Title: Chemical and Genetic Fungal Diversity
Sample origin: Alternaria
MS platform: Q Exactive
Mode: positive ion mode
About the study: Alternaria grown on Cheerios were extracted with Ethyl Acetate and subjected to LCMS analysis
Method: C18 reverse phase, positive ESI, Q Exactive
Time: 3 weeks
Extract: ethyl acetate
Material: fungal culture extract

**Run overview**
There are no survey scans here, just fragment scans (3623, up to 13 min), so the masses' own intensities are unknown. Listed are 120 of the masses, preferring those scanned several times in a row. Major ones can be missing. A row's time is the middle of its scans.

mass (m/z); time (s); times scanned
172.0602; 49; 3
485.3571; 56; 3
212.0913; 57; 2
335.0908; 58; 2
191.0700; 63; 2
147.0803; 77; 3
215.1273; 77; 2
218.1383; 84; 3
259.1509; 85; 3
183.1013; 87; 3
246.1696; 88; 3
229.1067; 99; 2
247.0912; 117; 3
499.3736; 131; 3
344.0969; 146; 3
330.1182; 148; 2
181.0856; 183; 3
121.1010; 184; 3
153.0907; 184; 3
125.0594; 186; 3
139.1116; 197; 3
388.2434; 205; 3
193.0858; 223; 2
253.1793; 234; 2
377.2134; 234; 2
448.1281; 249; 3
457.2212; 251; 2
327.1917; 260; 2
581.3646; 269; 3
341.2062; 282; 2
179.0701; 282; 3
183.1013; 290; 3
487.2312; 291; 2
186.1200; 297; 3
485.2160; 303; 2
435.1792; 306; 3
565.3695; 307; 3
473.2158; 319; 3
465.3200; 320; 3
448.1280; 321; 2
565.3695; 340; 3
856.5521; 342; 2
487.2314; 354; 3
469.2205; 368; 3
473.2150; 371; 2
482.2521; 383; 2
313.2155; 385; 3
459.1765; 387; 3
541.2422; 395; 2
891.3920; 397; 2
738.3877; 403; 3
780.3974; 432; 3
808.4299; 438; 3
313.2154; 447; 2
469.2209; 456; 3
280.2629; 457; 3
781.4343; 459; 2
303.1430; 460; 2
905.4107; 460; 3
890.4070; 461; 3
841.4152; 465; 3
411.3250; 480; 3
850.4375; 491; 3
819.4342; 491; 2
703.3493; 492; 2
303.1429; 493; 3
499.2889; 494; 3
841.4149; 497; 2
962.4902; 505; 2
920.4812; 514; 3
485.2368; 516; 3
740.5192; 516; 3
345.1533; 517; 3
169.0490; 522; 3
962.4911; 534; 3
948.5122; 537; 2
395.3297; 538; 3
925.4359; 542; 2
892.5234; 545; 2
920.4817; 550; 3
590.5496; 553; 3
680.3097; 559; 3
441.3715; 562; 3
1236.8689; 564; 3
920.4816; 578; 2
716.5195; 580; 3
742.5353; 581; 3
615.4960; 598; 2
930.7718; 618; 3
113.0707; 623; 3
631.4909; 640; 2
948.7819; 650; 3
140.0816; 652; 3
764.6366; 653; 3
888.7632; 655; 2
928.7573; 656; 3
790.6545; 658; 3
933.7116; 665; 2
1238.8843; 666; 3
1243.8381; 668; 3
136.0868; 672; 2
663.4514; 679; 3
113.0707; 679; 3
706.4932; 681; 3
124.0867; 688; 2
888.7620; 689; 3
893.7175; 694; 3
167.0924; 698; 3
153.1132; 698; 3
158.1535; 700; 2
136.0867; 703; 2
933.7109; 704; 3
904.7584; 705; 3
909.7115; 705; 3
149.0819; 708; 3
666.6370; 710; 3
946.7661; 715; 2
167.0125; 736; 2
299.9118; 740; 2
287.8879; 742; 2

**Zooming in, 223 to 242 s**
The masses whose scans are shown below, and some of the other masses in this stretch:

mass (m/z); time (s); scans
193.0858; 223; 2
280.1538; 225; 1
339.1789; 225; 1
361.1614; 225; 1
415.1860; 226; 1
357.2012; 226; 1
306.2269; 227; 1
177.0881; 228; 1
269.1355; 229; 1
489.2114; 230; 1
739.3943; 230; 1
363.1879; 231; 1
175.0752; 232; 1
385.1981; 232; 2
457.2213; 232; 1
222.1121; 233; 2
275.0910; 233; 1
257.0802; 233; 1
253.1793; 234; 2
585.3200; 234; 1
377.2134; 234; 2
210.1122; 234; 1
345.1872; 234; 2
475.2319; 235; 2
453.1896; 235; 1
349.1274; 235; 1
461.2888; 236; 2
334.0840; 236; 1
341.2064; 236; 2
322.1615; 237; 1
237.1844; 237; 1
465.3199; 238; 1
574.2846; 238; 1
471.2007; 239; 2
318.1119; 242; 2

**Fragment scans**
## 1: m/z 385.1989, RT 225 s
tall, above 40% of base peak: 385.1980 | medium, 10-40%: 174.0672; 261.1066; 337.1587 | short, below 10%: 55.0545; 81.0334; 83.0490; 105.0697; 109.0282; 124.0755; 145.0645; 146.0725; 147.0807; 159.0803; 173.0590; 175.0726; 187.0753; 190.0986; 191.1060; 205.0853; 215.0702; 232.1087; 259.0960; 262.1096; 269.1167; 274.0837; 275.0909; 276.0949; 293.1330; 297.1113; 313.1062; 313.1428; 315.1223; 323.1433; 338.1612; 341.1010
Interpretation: Tentative composition C21H30NaO5+. A better scan would help confirm this.

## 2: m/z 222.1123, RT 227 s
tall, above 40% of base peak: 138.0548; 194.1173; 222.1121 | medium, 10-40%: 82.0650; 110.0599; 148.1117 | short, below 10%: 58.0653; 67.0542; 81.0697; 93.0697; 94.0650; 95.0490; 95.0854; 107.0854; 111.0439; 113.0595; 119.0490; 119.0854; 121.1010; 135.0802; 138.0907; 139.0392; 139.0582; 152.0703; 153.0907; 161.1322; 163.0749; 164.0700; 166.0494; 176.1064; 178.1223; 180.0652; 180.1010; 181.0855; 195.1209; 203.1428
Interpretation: Ion formula C12H16NO3+; adduct and structure open. (p = 0.99).
Fragment ions: 222.1121 precursor | 194.1173 C11H16NO2+ (CO lost) | 181.0855 C10H13O3+ (C2H3N lost) | 180.0652 C9H10NO3+ (C3H6 lost) | 178.1223 C11H16NO+ (CO2 lost) | 176.1064 C11H14NO+ (CH2O2 lost) | 163.0749 C10H11O2+ (C2H5NO lost) | 153.0907 C9H13O2+ (C3H3NO lost) | 148.1117 C10H14N+ (C2H2O3 lost) | 139.0392 C7H7O3+ (C5H9N lost) | 138.0548 C7H8NO2+ (C5H8O lost) | 135.0802 C9H11O+ (C3H5NO2 lost) | 119.0854 C9H11+ | 119.0490 C8H7O+ | 113.0595 C6H9O2+ | 110.0599 C6H8NO+ | 107.0854 C8H11+ | 95.0854 C7H11+ | 95.0490 C6H7O+ | 94.0650 C6H8N+ | 93.0697 C7H9+ | 82.0650 C5H8N+ | 81.0697 C6H9+ | 67.0542 C5H7+

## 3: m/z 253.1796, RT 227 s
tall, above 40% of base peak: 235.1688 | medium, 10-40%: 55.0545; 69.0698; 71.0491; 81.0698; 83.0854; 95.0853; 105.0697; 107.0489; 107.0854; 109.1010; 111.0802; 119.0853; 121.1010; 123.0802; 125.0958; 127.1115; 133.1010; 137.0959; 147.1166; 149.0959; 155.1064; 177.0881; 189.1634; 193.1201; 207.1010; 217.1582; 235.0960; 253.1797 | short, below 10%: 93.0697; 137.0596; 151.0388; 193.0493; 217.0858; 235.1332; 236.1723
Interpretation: Ion formula C15H25O3+; adduct and structure open. (p = 1.00).
Fragment ions: 253.1797 precursor | 235.1688 C15H23O2+ (H2O lost) | 217.1582 C15H21O+ (2 H2O lost) | 189.1634 C14H21+ (CH2O2 + H2O lost) | 155.1064 C9H15O2+ (C6H10O lost) | 149.0959 C10H13O+ | 147.1166 C11H15+ | 137.0959 C9H13O+ | 137.0596 C8H9O2+ | 133.1010 C10H13+ | 127.1115 C8H15O+ | 125.0958 C8H13O+ | 123.0802 C8H11O+ | 121.1010 C9H13+ | 119.0853 C9H11+ | 111.0802 C7H11O+ | 109.1010 C8H13+ | 107.0854 C8H11+ | 107.0489 C7H7O+ | 105.0697 C8H9+ | 95.0853 C7H11+ | 93.0697 C7H9+ | 83.0854 C6H11+ | 81.0698 C6H9+ | 71.0491 C4H7O+ | 69.0698 C5H9+ | 55.0545 C4H7+

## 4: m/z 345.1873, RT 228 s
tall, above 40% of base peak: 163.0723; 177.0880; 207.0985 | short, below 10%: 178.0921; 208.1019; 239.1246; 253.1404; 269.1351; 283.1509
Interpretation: Tentative composition C15H30NaO7+. Another ion of the same compound would help confirm this. (p = 0.69).
Fragment ions: 269.1351 C12H22NaO5+ (C3H8O2 lost) | 239.1246 C11H20NaO4+

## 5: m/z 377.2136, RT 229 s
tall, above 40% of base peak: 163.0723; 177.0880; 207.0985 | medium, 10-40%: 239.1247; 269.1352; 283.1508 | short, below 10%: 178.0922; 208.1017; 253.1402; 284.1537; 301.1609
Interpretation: [M+H]+ of C14H28N6O6; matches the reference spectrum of COCN(CO)c1nc(N(COC)COC)nc(N(COC)COC)n1.
Fragment ions: 301.1609 C11H21N6O4+ (C3H8O2 lost) | 283.1508 C11H19N6O3+ | 207.0985 C8H11N6O+ | 177.0880 C7H9N6+ | 163.0723 C6H7N6+

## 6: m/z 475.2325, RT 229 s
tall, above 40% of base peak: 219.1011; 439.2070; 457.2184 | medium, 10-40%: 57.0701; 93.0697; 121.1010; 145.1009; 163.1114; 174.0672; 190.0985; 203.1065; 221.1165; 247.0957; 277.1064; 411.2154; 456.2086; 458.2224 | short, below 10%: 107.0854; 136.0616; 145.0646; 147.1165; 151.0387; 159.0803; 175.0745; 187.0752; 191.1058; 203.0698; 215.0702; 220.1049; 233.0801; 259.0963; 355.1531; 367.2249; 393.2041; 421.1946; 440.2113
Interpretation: Ion formula C26H35O8+; adduct and structure open. (p = 0.98).
Fragment ions: 411.2154 C25H31O5+ (CH2O2 + H2O lost) | 393.2041 C25H29O4+ | 367.2249 C24H31O3+ | 355.1531 C21H23O5+ | 277.1064 C15H17O5+ | 259.0963 C15H15O4+ | 247.0957 C14H15O4+ | 233.0801 C13H13O4+ | 221.1165 C13H17O3+ | 219.1011 C13H15O3+ | 215.0702 C13H11O3+ | 203.1065 C13H15O2+ | 203.0698 C12H11O3+ | 191.1058 C12H15O2+ | 190.0985 C12H14O2+• | 187.0752 C12H11O2+ | 175.0745 C11H11O2+ | 174.0672 C11H10O2+• | 163.1114 C11H15O+ | 159.0803 C11H11O+ | 151.0387 C8H7O3+ | 147.1165 C11H15+ | 145.1009 C11H13+ | 145.0646 C10H9O+ | 121.1010 C9H13+ | 107.0854 C8H11+ | 93.0697 C7H9+ | 57.0701 C4H9+

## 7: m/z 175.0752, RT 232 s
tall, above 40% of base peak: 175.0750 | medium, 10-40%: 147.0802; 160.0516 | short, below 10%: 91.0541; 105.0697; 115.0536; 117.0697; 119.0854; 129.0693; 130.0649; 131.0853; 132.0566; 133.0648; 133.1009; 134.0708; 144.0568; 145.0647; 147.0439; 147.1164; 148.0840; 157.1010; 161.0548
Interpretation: Ion formula C11H11O2+; adduct and structure open. (p = 1.00).
Fragment ions: 175.0750 precursor | 160.0516 C10H8O2+• | 147.0802 C10H11O+ (CO lost) | 119.0854 C9H11+ (C2O2 lost) | 105.0697 C8H9+ (C3H2O2 lost) | 91.0541 C7H7+ (C4H4O2 lost)

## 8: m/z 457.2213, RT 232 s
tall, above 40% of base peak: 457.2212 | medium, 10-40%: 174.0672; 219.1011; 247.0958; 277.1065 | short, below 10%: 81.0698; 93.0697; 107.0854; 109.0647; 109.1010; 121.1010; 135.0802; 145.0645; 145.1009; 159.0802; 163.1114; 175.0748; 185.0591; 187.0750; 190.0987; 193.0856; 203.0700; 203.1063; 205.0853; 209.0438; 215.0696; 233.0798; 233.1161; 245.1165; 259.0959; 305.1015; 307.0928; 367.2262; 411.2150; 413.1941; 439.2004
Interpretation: Ion formula C26H33O7+; adduct and structure open. (p = 0.99).
Fragment ions: 457.2212 precursor | 413.1941 C24H29O6+ (C2H4O lost) | 411.2150 C25H31O5+ (CH2O2 lost) | 367.2262 C24H31O3+ (C2H2O4 lost) | 305.1015 C16H17O6+ | 277.1065 C15H17O5+ | 259.0959 C15H15O4+ | 247.0958 C14H15O4+ | 245.1165 C15H17O3+ | 233.1161 C14H17O3+ | 233.0798 C13H13O4+ | 219.1011 C13H15O3+ | 215.0696 C13H11O3+ | 209.0438 C10H9O5+ | 205.0853 C12H13O3+ | 203.1063 C13H15O2+ | 203.0700 C12H11O3+ | 193.0856 C11H13O3+ | 190.0987 C12H14O2+• | 187.0750 C12H11O2+ | 185.0591 C12H9O2+ | 175.0748 C11H11O2+ | 174.0672 C11H10O2+• | 163.1114 C11H15O+ | 159.0802 C11H11O+ | 145.1009 C11H13+ | 145.0645 C10H9O+ | 135.0802 C9H11O+ | 121.1010 C9H13+ | 109.1010 C8H13+ | 109.0647 C7H9O+ | 107.0854 C8H11+ | 93.0697 C7H9+ | 81.0698 C6H9+

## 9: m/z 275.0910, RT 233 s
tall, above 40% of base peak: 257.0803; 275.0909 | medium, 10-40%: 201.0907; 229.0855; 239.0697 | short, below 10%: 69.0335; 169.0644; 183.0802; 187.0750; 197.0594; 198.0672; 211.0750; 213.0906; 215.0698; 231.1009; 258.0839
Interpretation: Ion formula C15H15O5+; adduct and structure open. (p = 1.00).
Fragment ions: 275.0909 precursor | 257.0803 C15H13O4+ (H2O lost) | 239.0697 C15H11O3+ (2 H2O lost) | 231.1009 C14H15O3+ (CO2 lost) | 229.0855 C14H13O3+ (CH2O2 lost) | 213.0906 C14H13O2+ (CH2O3 lost) | 211.0750 C14H11O2+ (CH2O2 + H2O lost) | 201.0907 C13H13O2+ (C2H2O3 lost)

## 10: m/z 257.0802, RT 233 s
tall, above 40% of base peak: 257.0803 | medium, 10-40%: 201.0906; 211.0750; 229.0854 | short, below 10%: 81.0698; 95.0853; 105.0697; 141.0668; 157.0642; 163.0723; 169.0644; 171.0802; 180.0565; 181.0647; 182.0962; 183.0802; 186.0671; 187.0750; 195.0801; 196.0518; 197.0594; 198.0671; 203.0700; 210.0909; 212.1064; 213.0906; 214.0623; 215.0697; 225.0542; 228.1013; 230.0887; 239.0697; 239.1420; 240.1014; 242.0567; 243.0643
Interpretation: Ion formula C15H13O4+; adduct and structure open. (p = 1.00).
Fragment ions: 257.0803 precursor | 243.0643 C14H11O4+ (CH2 lost) | 242.0567 C14H10O4+• | 239.0697 C15H11O3+ (H2O lost) | 229.0854 C14H13O3+ (CO lost) | 225.0542 C14H9O3+ (CH4O lost) | 215.0697 C13H11O3+ (C2H2O lost) | 214.0623 C13H10O3+• | 213.0906 C14H13O2+ (CO2 lost) | 211.0750 C14H11O2+ (CH2O2 lost) | 203.0700 C12H11O3+ (C3H2O lost) | 201.0906 C13H13O2+ (C2O2 lost) | 198.0671 C13H10O2+• | 197.0594 C13H9O2+ (C2H4O2 lost) | 195.0801 C14H11O+ (CH2O3 lost) | 187.0750 C12H11O2+ (C3H2O2 lost) | 183.0802 C13H11O+ (C2H2O3 lost) | 181.0647 C13H9O+ (C2H4O3 lost) | 171.0802 C12H11O+ (C3H2O3 lost) | 169.0644 C12H9O+ (C3H4O3 lost) | 157.0642 C11H9O+ | 105.0697 C8H9+

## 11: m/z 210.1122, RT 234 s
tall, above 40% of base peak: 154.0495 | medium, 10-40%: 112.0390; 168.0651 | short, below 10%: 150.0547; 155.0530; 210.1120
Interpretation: C11H16NO3+; most likely C11H15NO3 as [M+H]+. No structure assigned. (p = 0.88).
Fragment ions: 210.1120 precursor | 168.0651 C8H10NO3+ (C3H6 lost) | 154.0495 C7H8NO3+ (C4H8 lost) | 150.0547 C8H8NO2+ (C3H8O lost) | 112.0390 C5H6NO2+ (C6H10O lost)

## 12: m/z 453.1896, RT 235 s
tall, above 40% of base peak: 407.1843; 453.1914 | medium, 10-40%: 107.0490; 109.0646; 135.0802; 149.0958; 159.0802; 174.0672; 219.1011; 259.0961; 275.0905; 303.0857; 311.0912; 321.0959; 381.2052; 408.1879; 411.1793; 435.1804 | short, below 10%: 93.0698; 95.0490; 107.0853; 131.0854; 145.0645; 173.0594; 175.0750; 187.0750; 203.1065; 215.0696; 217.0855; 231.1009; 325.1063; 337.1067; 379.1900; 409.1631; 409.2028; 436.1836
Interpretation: Ion formula C26H29O7+; adduct and structure open. (p = 1.00).
Fragment ions: 453.1914 precursor | 435.1804 C26H27O6+ (H2O lost) | 411.1793 C24H27O6+ (C2H2O lost) | 409.1631 C24H25O6+ (C2H4O lost) | 407.1843 C25H27O5+ (CH2O2 lost) | 381.2052 C24H29O4+ (C2O3 lost) | 379.1900 C24H27O4+ (C2H2O3 lost) | 337.1067 C20H17O5+ | 325.1063 C19H17O5+ | 321.0959 C16H17O7+ | 311.0912 C18H15O5+ | 303.0857 C16H15O6+ | 275.0905 C15H15O5+ | 259.0961 C15H15O4+ | 231.1009 C14H15O3+ | 219.1011 C13H15O3+ | 217.0855 C13H13O3+ | 215.0696 C13H11O3+ | 203.1065 C13H15O2+ | 187.0750 C12H11O2+ | 175.0750 C11H11O2+ | 174.0672 C11H10O2+• | 173.0594 C11H9O2+ | 159.0802 C11H11O+ | 149.0958 C10H13O+ | 145.0645 C10H9O+ | 135.0802 C9H11O+ | 131.0854 C10H11+ | 109.0646 C7H9O+ | 107.0853 C8H11+ | 107.0490 C7H7O+ | 95.0490 C6H7O+ | 93.0698 C7H9+

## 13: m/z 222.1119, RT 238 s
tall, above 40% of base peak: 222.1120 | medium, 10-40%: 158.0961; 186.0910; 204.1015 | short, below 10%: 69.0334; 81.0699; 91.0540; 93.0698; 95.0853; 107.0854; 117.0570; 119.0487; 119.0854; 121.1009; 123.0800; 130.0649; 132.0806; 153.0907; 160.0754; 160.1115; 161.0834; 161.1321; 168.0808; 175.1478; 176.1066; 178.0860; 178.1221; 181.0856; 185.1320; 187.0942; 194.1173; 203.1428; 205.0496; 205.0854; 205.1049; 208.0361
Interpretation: C12H16NO3+; most likely C12H15NO3 as [M+H]+. No structure assigned. (p = 0.76).
Fragment ions: 222.1120 precursor | 204.1015 C12H14NO2+ (H2O lost) | 194.1173 C11H16NO2+ (CO lost) | 186.0910 C12H12NO+ (2 H2O lost) | 178.1221 C11H16NO+ (CO2 lost) | 178.0860 C10H12NO2+ (C2H4O lost) | 176.1066 C11H14NO+ (CH2O2 lost) | 160.1115 C11H14N+ (CH2O3 lost) | 160.0754 C10H10NO+ (C2H6O2 lost) | 158.0961 C11H12N+ (CH2O2 + H2O lost) | 132.0806 C9H10N+ (C3H6O3 lost) | 130.0649 C9H8N+ (C3H8O3 lost) | 119.0854 C9H11+ | 107.0854 C8H11+

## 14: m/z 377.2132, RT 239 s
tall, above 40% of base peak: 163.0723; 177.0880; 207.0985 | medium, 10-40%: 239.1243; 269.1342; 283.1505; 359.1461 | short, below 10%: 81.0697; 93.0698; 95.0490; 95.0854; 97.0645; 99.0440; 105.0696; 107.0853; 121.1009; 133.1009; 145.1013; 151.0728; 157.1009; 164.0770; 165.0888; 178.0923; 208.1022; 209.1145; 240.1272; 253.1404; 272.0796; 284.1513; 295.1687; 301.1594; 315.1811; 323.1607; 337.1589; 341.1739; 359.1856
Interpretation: C14H28N6O6, [M+H]+, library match (level 2). SMILES COCN(CO)c1nc(N(COC)COC)nc(N(COC)COC)n1.
Fragment ions: 283.1505 C11H19N6O3+ | 207.0985 C8H11N6O+ | 177.0880 C7H9N6+ | 163.0723 C6H7N6+ | 133.1009 C10H13+ | 121.1009 C9H13+ | 107.0853 C8H11+ | 105.0696 C8H9+ | 99.0440 C5H7O2+ | 97.0645 C6H9O+ | 95.0854 C7H11+ | 95.0490 C6H7O+ | 93.0698 C7H9+ | 81.0697 C6H9+

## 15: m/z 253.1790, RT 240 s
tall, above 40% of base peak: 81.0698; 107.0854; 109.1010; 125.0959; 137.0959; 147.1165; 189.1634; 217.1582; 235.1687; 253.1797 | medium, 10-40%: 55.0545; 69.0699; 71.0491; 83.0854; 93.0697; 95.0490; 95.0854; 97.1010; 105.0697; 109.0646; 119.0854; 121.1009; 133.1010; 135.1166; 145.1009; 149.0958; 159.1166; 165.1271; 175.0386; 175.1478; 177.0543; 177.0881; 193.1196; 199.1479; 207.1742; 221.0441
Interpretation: Ion formula C15H25O3+; adduct and structure open. (p = 1.00).
Fragment ions: 253.1797 precursor | 235.1687 C15H23O2+ (H2O lost) | 217.1582 C15H21O+ (2 H2O lost) | 207.1742 C14H23O+ (CH2O2 lost) | 199.1479 C15H19+ (3 H2O lost) | 189.1634 C14H21+ (CH2O2 + H2O lost) | 175.1478 C13H19+ (C2H6O3 lost) | 165.1271 C11H17O+ (C4H8O2 lost) | 159.1166 C12H15+ | 149.0958 C10H13O+ | 147.1165 C11H15+ | 137.0959 C9H13O+ | 135.1166 C10H15+ | 133.1010 C10H13+ | 125.0959 C8H13O+ | 121.1009 C9H13+ | 119.0854 C9H11+ | 109.1010 C8H13+ | 109.0646 C7H9O+ | 107.0854 C8H11+ | 105.0697 C8H9+ | 97.1010 C7H13+ | 95.0854 C7H11+ | 95.0490 C6H7O+ | 93.0697 C7H9+ | 83.0854 C6H11+ | 81.0698 C6H9+ | 71.0491 C4H7O+ | 69.0699 C5H9+ | 55.0545 C4H7+

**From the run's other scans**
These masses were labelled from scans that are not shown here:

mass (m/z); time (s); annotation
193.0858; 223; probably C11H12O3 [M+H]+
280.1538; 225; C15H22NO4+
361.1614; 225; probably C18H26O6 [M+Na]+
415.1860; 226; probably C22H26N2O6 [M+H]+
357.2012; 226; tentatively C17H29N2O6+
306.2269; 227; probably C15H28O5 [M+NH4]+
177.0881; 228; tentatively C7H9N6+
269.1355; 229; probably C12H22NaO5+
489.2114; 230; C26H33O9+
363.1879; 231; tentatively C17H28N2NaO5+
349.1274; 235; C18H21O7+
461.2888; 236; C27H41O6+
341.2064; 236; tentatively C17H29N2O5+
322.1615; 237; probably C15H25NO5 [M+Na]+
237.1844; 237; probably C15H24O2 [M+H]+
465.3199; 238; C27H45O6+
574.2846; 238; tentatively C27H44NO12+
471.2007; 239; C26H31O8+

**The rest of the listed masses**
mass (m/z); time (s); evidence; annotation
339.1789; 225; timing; probably [M+H]+ of the molecule that gives 361.1614 (C18H26O6)
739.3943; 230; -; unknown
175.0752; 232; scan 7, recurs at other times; C11H11O2+ (perhaps background, or a peak's tail)
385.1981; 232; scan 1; tentatively C21H30NaO5+
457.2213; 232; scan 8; C26H33O7+
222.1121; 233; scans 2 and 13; probably C12H15NO3 [M+H]+
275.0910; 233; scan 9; C15H15O5+
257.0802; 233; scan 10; C15H13O4+
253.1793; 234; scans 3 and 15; C15H25O3+
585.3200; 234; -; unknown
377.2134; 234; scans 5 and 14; putatively COCN(CO)c1nc(N(COC)COC)nc(N(COC)COC)n1, C14H28N6O6 [M+H]+, usually a lab contaminant
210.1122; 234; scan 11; probably C11H15NO3 [M+H]+
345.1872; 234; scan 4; tentatively C15H30NaO7+
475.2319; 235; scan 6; C26H35O8+
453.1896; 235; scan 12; C26H29O7+
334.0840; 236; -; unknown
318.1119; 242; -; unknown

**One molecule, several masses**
- At 225 s, 2 masses probably come from one molecule, C18H26O6: 361.1614 [M+Na]+ and 339.1789 [M+H]+.